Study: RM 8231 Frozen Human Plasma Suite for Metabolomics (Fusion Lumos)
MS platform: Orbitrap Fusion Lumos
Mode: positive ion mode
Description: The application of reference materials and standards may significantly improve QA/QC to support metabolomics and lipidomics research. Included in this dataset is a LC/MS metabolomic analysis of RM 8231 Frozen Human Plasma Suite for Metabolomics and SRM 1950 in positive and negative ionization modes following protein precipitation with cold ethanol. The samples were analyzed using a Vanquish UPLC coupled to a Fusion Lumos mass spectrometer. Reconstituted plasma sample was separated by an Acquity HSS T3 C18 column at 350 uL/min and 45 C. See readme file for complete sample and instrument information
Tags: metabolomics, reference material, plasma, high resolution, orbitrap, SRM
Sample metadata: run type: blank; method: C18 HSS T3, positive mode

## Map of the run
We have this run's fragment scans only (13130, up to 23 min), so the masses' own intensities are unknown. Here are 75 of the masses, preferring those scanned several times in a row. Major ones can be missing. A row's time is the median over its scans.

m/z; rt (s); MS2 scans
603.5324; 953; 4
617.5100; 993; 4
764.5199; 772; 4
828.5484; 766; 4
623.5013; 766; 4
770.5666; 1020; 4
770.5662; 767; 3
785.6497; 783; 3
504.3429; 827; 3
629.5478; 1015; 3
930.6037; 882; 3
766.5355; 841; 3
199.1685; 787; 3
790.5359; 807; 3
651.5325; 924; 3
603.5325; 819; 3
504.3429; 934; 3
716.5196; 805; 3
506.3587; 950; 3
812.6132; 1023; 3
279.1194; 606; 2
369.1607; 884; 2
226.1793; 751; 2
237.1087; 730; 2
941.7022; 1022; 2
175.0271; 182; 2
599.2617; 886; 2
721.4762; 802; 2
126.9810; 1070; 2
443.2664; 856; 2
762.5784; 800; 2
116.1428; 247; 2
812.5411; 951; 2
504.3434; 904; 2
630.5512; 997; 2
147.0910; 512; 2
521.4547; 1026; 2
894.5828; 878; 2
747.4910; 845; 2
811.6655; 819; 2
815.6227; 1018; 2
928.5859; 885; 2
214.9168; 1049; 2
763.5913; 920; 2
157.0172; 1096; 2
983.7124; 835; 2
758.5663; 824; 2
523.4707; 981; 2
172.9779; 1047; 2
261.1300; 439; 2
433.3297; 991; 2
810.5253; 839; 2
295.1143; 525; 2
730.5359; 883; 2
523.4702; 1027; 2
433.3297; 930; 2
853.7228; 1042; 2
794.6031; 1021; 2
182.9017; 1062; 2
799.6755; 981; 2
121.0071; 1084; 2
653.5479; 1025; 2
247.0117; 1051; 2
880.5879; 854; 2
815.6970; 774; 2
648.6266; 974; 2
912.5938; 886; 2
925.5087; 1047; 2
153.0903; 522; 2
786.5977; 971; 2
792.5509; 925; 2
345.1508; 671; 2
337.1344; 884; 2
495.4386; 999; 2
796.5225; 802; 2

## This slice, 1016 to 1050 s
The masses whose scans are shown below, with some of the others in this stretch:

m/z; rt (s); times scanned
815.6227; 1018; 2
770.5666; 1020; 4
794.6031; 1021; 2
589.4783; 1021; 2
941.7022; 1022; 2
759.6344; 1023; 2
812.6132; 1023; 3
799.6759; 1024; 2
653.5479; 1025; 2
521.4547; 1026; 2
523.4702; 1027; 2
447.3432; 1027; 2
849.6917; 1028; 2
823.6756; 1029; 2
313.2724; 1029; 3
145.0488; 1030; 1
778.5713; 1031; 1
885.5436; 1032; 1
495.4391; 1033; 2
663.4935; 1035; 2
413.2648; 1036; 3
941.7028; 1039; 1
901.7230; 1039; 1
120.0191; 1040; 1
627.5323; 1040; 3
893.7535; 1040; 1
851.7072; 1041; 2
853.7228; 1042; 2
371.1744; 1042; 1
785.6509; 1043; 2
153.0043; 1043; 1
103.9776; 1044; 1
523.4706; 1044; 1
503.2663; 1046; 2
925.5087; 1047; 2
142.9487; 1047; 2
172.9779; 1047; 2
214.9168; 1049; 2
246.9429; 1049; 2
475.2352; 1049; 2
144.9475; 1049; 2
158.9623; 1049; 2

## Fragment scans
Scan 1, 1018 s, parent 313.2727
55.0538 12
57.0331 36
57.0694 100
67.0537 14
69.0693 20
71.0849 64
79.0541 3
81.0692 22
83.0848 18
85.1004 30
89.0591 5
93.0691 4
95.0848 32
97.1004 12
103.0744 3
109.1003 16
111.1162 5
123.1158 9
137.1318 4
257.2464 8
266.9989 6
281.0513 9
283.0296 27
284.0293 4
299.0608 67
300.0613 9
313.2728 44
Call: A weak lead: MG 16:0, C19H38O4, [M+H-H2O]+.
Peak assignments:
  55.0538: C4H7+
  57.0331: C3H5O+
  57.0694: C4H9+
  67.0537: C5H7+
  69.0693: C5H9+
  71.0849: C5H11+
  81.0692: C6H9+
  83.0848: C6H11+
  85.1004: C6H13+
  95.0848: C7H11+
  97.1004: C7H13+
  109.1003: C8H13+
  111.1162: C8H15+
  123.1158: C9H15+
  137.1318: C10H17+
  257.2464: C16H33O2+
  313.2728: C19H37O3+ (precursor)

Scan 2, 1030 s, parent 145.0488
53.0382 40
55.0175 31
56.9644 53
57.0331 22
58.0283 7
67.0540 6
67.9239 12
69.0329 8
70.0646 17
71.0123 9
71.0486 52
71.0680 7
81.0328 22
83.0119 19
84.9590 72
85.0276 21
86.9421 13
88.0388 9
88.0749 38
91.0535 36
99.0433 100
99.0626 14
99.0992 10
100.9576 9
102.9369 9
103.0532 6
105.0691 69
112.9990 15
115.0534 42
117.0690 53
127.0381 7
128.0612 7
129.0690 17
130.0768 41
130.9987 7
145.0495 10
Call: Neutral losses: CH2O2 to 99.0433, C2H4O2 to 85.0276, CH2O2 + H2O to 81.0328, C2H2O3 to 71.0486. Small ions: 127.0381 C6H7O3+, 99.0433 C5H7O2+, 91.0535 C7H7+, 88.0388 C3H6NO2+, 85.0276 C4H5O2+, 83.0119 C4H3O2+, 81.0328 C5H5O+, 71.0486 C4H7O+, 71.0123 C3H3O2+, 69.0329 C4H5O+, 67.0540 C5H7+, 57.0331 C3H5O+, 55.0175 C3H3O+, 53.0382 C4H5+. No confident formula. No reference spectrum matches.

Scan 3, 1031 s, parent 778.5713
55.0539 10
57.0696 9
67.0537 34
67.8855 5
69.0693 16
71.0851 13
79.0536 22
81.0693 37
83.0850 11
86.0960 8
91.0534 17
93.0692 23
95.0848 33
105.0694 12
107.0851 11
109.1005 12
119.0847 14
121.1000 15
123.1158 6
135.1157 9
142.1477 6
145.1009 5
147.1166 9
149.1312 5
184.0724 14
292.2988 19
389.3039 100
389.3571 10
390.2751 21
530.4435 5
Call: Best ion formula, uncertain: C45H81NO7P+. Likely class: Glycerophospholipids.
Peak assignments:
  55.0539: C4H7+
  57.0696: C4H9+
  67.0537: C5H7+
  69.0693: C5H9+
  71.0851: C5H11+
  79.0536: C6H7+
  81.0693: C6H9+
  83.0850: C6H11+
  86.0960: C5H12N+
  91.0534: C7H7+
  93.0692: C7H9+
  95.0848: C7H11+
  105.0694: C8H9+
  107.0851: C8H11+
  109.1005: C8H13+
  119.0847: C9H11+
  121.1000: C9H13+
  123.1158: C9H15+
  135.1157: C10H15+
  145.1009: C11H13+
  147.1166: C11H15+
  149.1312: C11H17+
  184.0724: C5H15NO4P+
  292.2988: C20H38N+

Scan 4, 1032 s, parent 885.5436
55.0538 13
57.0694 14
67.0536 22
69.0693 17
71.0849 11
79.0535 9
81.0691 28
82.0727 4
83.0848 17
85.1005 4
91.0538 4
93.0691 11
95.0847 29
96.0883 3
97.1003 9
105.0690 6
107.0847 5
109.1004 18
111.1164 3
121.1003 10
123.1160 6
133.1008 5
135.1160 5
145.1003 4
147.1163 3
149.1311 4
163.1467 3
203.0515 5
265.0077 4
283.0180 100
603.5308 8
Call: Ion formula C45H83NaO13P+; adduct and structure open. Likely class: Glycerophospholipids.
Peak assignments:
  55.0538: C4H7+
  57.0694: C4H9+
  67.0536: C5H7+
  69.0693: C5H9+
  71.0849: C5H11+
  79.0535: C6H7+
  81.0691: C6H9+
  83.0848: C6H11+
  85.1005: C6H13+
  91.0538: C7H7+
  93.0691: C7H9+
  95.0847: C7H11+
  97.1003: C7H13+
  105.0690: C8H9+
  107.0847: C8H11+
  109.1004: C8H13+
  121.1003: C9H13+
  123.1160: C9H15+
  133.1008: C10H13+
  135.1160: C10H15+
  149.1311: C11H17+
  203.0515: C6H12NaO6+
  603.5308: C39H71O4+

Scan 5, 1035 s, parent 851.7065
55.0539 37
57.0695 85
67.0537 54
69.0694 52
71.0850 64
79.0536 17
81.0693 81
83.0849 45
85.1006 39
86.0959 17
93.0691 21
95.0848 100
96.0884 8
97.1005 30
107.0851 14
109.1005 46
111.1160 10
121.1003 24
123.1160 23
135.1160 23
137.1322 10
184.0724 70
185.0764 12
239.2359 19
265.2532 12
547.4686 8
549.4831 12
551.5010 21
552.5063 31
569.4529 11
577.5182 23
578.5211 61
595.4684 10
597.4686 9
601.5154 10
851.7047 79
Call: Small ions: 135.1160 C10H15+, 123.1160 C9H15+, 121.1003 C9H13+, 111.1160 C8H15+, 109.1005 C8H13+, 107.0851 C8H11+, 97.1005 C7H13+, 95.0848 C7H11+, 93.0691 C7H9+, 86.0959 C5H12N+, 85.1006 C6H13+, 83.0849 C6H11+, 81.0693 C6H9+, 79.0536 C6H7+, 71.0850 C5H11+, 69.0694 C5H9+, 67.0537 C5H7+, 57.0695 C4H9+, 55.0539 C4H7+. No confident formula. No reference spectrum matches.

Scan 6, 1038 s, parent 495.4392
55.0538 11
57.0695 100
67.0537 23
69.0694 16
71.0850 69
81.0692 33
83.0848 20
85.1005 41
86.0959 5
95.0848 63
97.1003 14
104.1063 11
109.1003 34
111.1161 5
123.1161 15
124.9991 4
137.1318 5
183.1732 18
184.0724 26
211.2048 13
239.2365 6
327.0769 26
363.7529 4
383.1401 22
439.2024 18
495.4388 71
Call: Best ion formula, uncertain: C31H59O4+.
Peak assignments:
  55.0538: C4H7+
  57.0695: C4H9+
  67.0537: C5H7+
  69.0694: C5H9+
  71.0850: C5H11+
  81.0692: C6H9+
  83.0848: C6H11+
  85.1005: C6H13+
  95.0848: C7H11+
  97.1003: C7H13+
  109.1003: C8H13+
  111.1161: C8H15+
  123.1161: C9H15+
  137.1318: C10H17+
  183.1732: C12H23O+
  211.2048: C14H27O+
  495.4388: C31H59O4+ (precursor)

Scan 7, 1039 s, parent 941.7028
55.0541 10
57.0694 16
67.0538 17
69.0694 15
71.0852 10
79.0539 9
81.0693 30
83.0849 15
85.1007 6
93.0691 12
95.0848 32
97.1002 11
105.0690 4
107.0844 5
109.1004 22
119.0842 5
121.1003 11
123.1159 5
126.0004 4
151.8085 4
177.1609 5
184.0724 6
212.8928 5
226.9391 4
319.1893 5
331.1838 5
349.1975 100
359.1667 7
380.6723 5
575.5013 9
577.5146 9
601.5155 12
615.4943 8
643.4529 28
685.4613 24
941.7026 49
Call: Small ions: 123.1159 C9H15+, 121.1003 C9H13+, 109.1004 C8H13+, 97.1002 C7H13+, 95.0848 C7H11+, 93.0691 C7H9+, 85.1007 C6H13+, 83.0849 C6H11+, 81.0693 C6H9+, 79.0539 C6H7+, 71.0852 C5H11+, 69.0694 C5H9+, 67.0538 C5H7+, 57.0694 C4H9+, 55.0541 C4H7+. No confident formula. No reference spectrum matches.

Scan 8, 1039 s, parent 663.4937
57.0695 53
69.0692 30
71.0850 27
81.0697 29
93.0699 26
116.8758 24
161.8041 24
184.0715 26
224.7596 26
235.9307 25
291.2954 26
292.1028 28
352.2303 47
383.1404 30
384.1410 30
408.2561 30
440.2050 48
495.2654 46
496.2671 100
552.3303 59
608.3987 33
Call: Small ions: 81.0697 C6H9+, 71.0850 C5H11+, 69.0692 C5H9+, 57.0695 C4H9+. No confident formula. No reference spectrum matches.

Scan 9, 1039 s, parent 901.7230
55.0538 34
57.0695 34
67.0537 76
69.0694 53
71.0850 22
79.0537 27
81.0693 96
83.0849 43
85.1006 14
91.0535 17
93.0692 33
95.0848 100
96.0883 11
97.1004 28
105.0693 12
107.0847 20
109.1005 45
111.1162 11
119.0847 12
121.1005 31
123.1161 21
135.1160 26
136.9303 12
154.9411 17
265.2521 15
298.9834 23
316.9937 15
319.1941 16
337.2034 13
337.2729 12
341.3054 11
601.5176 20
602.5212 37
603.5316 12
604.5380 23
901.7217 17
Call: Best ion formula, uncertain: C57H98NaO6+.
Peak assignments:
  55.0538: C4H7+
  57.0695: C4H9+
  67.0537: C5H7+
  69.0694: C5H9+
  71.0850: C5H11+
  79.0537: C6H7+
  81.0693: C6H9+
  83.0849: C6H11+
  85.1006: C6H13+
  91.0535: C7H7+
  93.0692: C7H9+
  95.0848: C7H11+
  97.1004: C7H13+
  105.0693: C8H9+
  107.0847: C8H11+
  109.1005: C8H13+
  111.1162: C8H15+
  119.0847: C9H11+
  121.1005: C9H13+
  123.1161: C9H15+
  135.1160: C10H15+
  603.5316: C39H71O4+
  901.7217: C57H98NaO6+ (precursor)

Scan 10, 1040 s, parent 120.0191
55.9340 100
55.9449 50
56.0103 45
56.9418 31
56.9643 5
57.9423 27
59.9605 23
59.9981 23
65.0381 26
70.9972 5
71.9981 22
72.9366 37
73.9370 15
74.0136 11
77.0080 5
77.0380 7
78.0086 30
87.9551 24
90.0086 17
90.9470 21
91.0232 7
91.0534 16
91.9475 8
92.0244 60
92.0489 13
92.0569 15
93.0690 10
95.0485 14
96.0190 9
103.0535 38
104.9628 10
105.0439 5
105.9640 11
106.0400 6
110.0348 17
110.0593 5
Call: Neutral losses: CO to 92.0244, CH2O to 90.0086, C2H2O to 78.0086, C2H4O2 to 59.9981. Small ions: 65.0381 C5H5+. No confident formula. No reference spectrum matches.

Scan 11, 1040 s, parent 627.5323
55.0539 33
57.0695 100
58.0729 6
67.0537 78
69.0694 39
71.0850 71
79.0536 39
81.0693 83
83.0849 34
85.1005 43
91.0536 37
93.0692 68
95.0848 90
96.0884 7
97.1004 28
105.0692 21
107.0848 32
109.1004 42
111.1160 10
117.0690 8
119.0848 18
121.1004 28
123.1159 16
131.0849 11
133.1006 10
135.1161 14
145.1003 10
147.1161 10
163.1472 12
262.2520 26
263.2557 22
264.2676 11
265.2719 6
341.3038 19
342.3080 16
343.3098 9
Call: Ion C41H71O4+, likely [M+H-H2O]+ of C41H72O5; structure open. Likely class: Glycerolipids.
Peak assignments:
  55.0539: C4H7+
  57.0695: C4H9+
  67.0537: C5H7+
  69.0694: C5H9+
  71.0850: C5H11+
  79.0536: C6H7+
  81.0693: C6H9+
  83.0849: C6H11+
  85.1005: C6H13+
  91.0536: C7H7+
  93.0692: C7H9+
  95.0848: C7H11+
  97.1004: C7H13+
  105.0692: C8H9+
  107.0848: C8H11+
  109.1004: C8H13+
  111.1160: C8H15+
  117.0690: C9H9+
  119.0848: C9H11+
  121.1004: C9H13+
  123.1159: C9H15+
  131.0849: C10H11+
  133.1006: C10H13+
  135.1161: C10H15+
  145.1003: C11H13+
  147.1161: C11H15+
  163.1472: C12H19+
  341.3038: C21H41O3+

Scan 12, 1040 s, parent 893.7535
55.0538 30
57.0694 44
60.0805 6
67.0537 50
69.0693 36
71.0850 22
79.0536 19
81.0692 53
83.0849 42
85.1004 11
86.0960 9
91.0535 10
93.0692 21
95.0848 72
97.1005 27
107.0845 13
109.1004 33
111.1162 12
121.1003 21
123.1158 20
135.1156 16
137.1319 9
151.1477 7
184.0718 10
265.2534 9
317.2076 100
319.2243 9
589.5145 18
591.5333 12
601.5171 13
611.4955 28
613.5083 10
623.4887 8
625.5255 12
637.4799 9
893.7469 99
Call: Best ion formula, uncertain: C56H102NaO6+.
Peak assignments:
  55.0538: C4H7+
  57.0694: C4H9+
  67.0537: C5H7+
  69.0693: C5H9+
  71.0850: C5H11+
  79.0536: C6H7+
  81.0692: C6H9+
  83.0849: C6H11+
  85.1004: C6H13+
  91.0535: C7H7+
  93.0692: C7H9+
  95.0848: C7H11+
  97.1005: C7H13+
  107.0845: C8H11+
  109.1004: C8H13+
  111.1162: C8H15+
  121.1003: C9H13+
  123.1158: C9H15+
  135.1156: C10H15+
  137.1319: C10H17+
  151.1477: C11H19+
  317.2076: C18H30NaO3+
  319.2243: C20H31O3+
  611.4955: C38H68NaO4+
  893.7469: C56H102NaO6+ (precursor)

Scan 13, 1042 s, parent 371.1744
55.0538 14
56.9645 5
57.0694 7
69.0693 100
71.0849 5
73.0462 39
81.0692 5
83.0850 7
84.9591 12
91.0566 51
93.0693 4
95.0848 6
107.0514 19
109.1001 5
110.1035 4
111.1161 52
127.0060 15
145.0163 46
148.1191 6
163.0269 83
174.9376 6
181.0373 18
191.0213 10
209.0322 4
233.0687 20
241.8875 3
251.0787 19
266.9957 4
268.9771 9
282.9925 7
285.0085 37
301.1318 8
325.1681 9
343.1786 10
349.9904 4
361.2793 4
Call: Neutral losses: CO to 343.1786. Small ions: 111.1161 C8H15+, 95.0848 C7H11+, 83.0850 C6H11+, 81.0692 C6H9+, 69.0693 C5H9+, 57.0694 C4H9+, 55.0538 C4H7+. Ranked ion formulas (unconfirmed): C16H27N4O4S+ 0.10. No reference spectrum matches.

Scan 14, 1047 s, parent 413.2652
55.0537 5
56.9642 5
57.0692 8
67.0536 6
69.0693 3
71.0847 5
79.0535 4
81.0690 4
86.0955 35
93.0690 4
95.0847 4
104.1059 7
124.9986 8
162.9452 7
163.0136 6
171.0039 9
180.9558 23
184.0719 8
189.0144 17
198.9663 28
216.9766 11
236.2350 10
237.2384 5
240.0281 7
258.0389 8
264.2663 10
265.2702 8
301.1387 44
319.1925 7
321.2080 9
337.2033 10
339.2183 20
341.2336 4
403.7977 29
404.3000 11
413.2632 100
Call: Small ions: 104.1059 C5H14NO+, 95.0847 C7H11+, 93.0690 C7H9+, 86.0955 C5H12N+, 81.0690 C6H9+, 79.0535 C6H7+, 71.0847 C5H11+, 69.0693 C5H9+, 67.0536 C5H7+, 57.0692 C4H9+, 55.0537 C4H7+. No confident formula. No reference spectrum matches.

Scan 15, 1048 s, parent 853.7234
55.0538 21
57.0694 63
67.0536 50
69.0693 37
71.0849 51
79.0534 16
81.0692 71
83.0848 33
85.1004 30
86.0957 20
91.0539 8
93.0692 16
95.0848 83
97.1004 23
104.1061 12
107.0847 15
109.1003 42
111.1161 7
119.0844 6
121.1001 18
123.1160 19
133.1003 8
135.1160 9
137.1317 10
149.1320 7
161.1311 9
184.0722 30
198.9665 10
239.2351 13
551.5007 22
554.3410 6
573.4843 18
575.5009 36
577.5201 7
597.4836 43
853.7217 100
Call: Small ions: 161.1311 C12H17+, 137.1317 C10H17+, 135.1160 C10H15+, 133.1003 C10H13+, 123.1160 C9H15+, 121.1001 C9H13+, 119.0844 C9H11+, 111.1161 C8H15+, 109.1003 C8H13+, 107.0847 C8H11+, 104.1061 C5H14NO+, 97.1004 C7H13+, 95.0848 C7H11+, 93.0692 C7H9+, 91.0539 C7H7+, 86.0957 C5H12N+, 85.1004 C6H13+, 83.0848 C6H11+, 81.0692 C6H9+, 79.0534 C6H7+, 71.0849 C5H11+, 69.0693 C5H9+, 67.0536 C5H7+, 57.0694 C4H9+, 55.0538 C4H7+. No confident formula. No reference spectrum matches.

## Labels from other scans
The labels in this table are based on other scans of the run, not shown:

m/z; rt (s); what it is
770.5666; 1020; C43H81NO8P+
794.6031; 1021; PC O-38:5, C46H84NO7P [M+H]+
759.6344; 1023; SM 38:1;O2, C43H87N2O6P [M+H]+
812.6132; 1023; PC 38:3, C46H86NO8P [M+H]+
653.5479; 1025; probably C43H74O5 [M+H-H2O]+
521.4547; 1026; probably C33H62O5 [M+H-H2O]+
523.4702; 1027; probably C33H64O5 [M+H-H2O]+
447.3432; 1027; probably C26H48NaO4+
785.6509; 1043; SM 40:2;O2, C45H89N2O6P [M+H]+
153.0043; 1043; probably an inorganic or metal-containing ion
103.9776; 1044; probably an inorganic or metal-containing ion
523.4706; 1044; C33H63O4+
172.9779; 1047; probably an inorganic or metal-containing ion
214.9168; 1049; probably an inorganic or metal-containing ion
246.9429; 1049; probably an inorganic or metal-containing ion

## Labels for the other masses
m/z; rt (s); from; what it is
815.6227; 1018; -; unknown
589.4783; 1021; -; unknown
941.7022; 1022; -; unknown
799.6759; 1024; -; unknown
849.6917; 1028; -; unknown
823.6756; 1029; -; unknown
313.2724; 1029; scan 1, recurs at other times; tentatively MG 16:0, C19H38O4 [M+H-H2O]+ (perhaps background, or a peak's tail)
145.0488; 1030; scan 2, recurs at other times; unknown (perhaps background, or a peak's tail)
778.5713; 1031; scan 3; tentatively C45H81NO7P+
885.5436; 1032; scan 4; C45H83NaO13P+
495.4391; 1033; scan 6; tentatively C31H59O4+
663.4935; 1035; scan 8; unknown
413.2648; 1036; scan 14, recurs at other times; unknown (perhaps background, or a peak's tail)
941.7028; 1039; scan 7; unknown
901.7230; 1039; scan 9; tentatively C57H98NaO6+
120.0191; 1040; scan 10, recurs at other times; unknown (perhaps background, or a peak's tail)
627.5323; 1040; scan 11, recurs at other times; probably C41H72O5 [M+H-H2O]+ (perhaps background, or a peak's tail)
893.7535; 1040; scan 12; tentatively C56H102NaO6+
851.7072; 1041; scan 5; unknown
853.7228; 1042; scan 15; unknown
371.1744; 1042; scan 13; unknown
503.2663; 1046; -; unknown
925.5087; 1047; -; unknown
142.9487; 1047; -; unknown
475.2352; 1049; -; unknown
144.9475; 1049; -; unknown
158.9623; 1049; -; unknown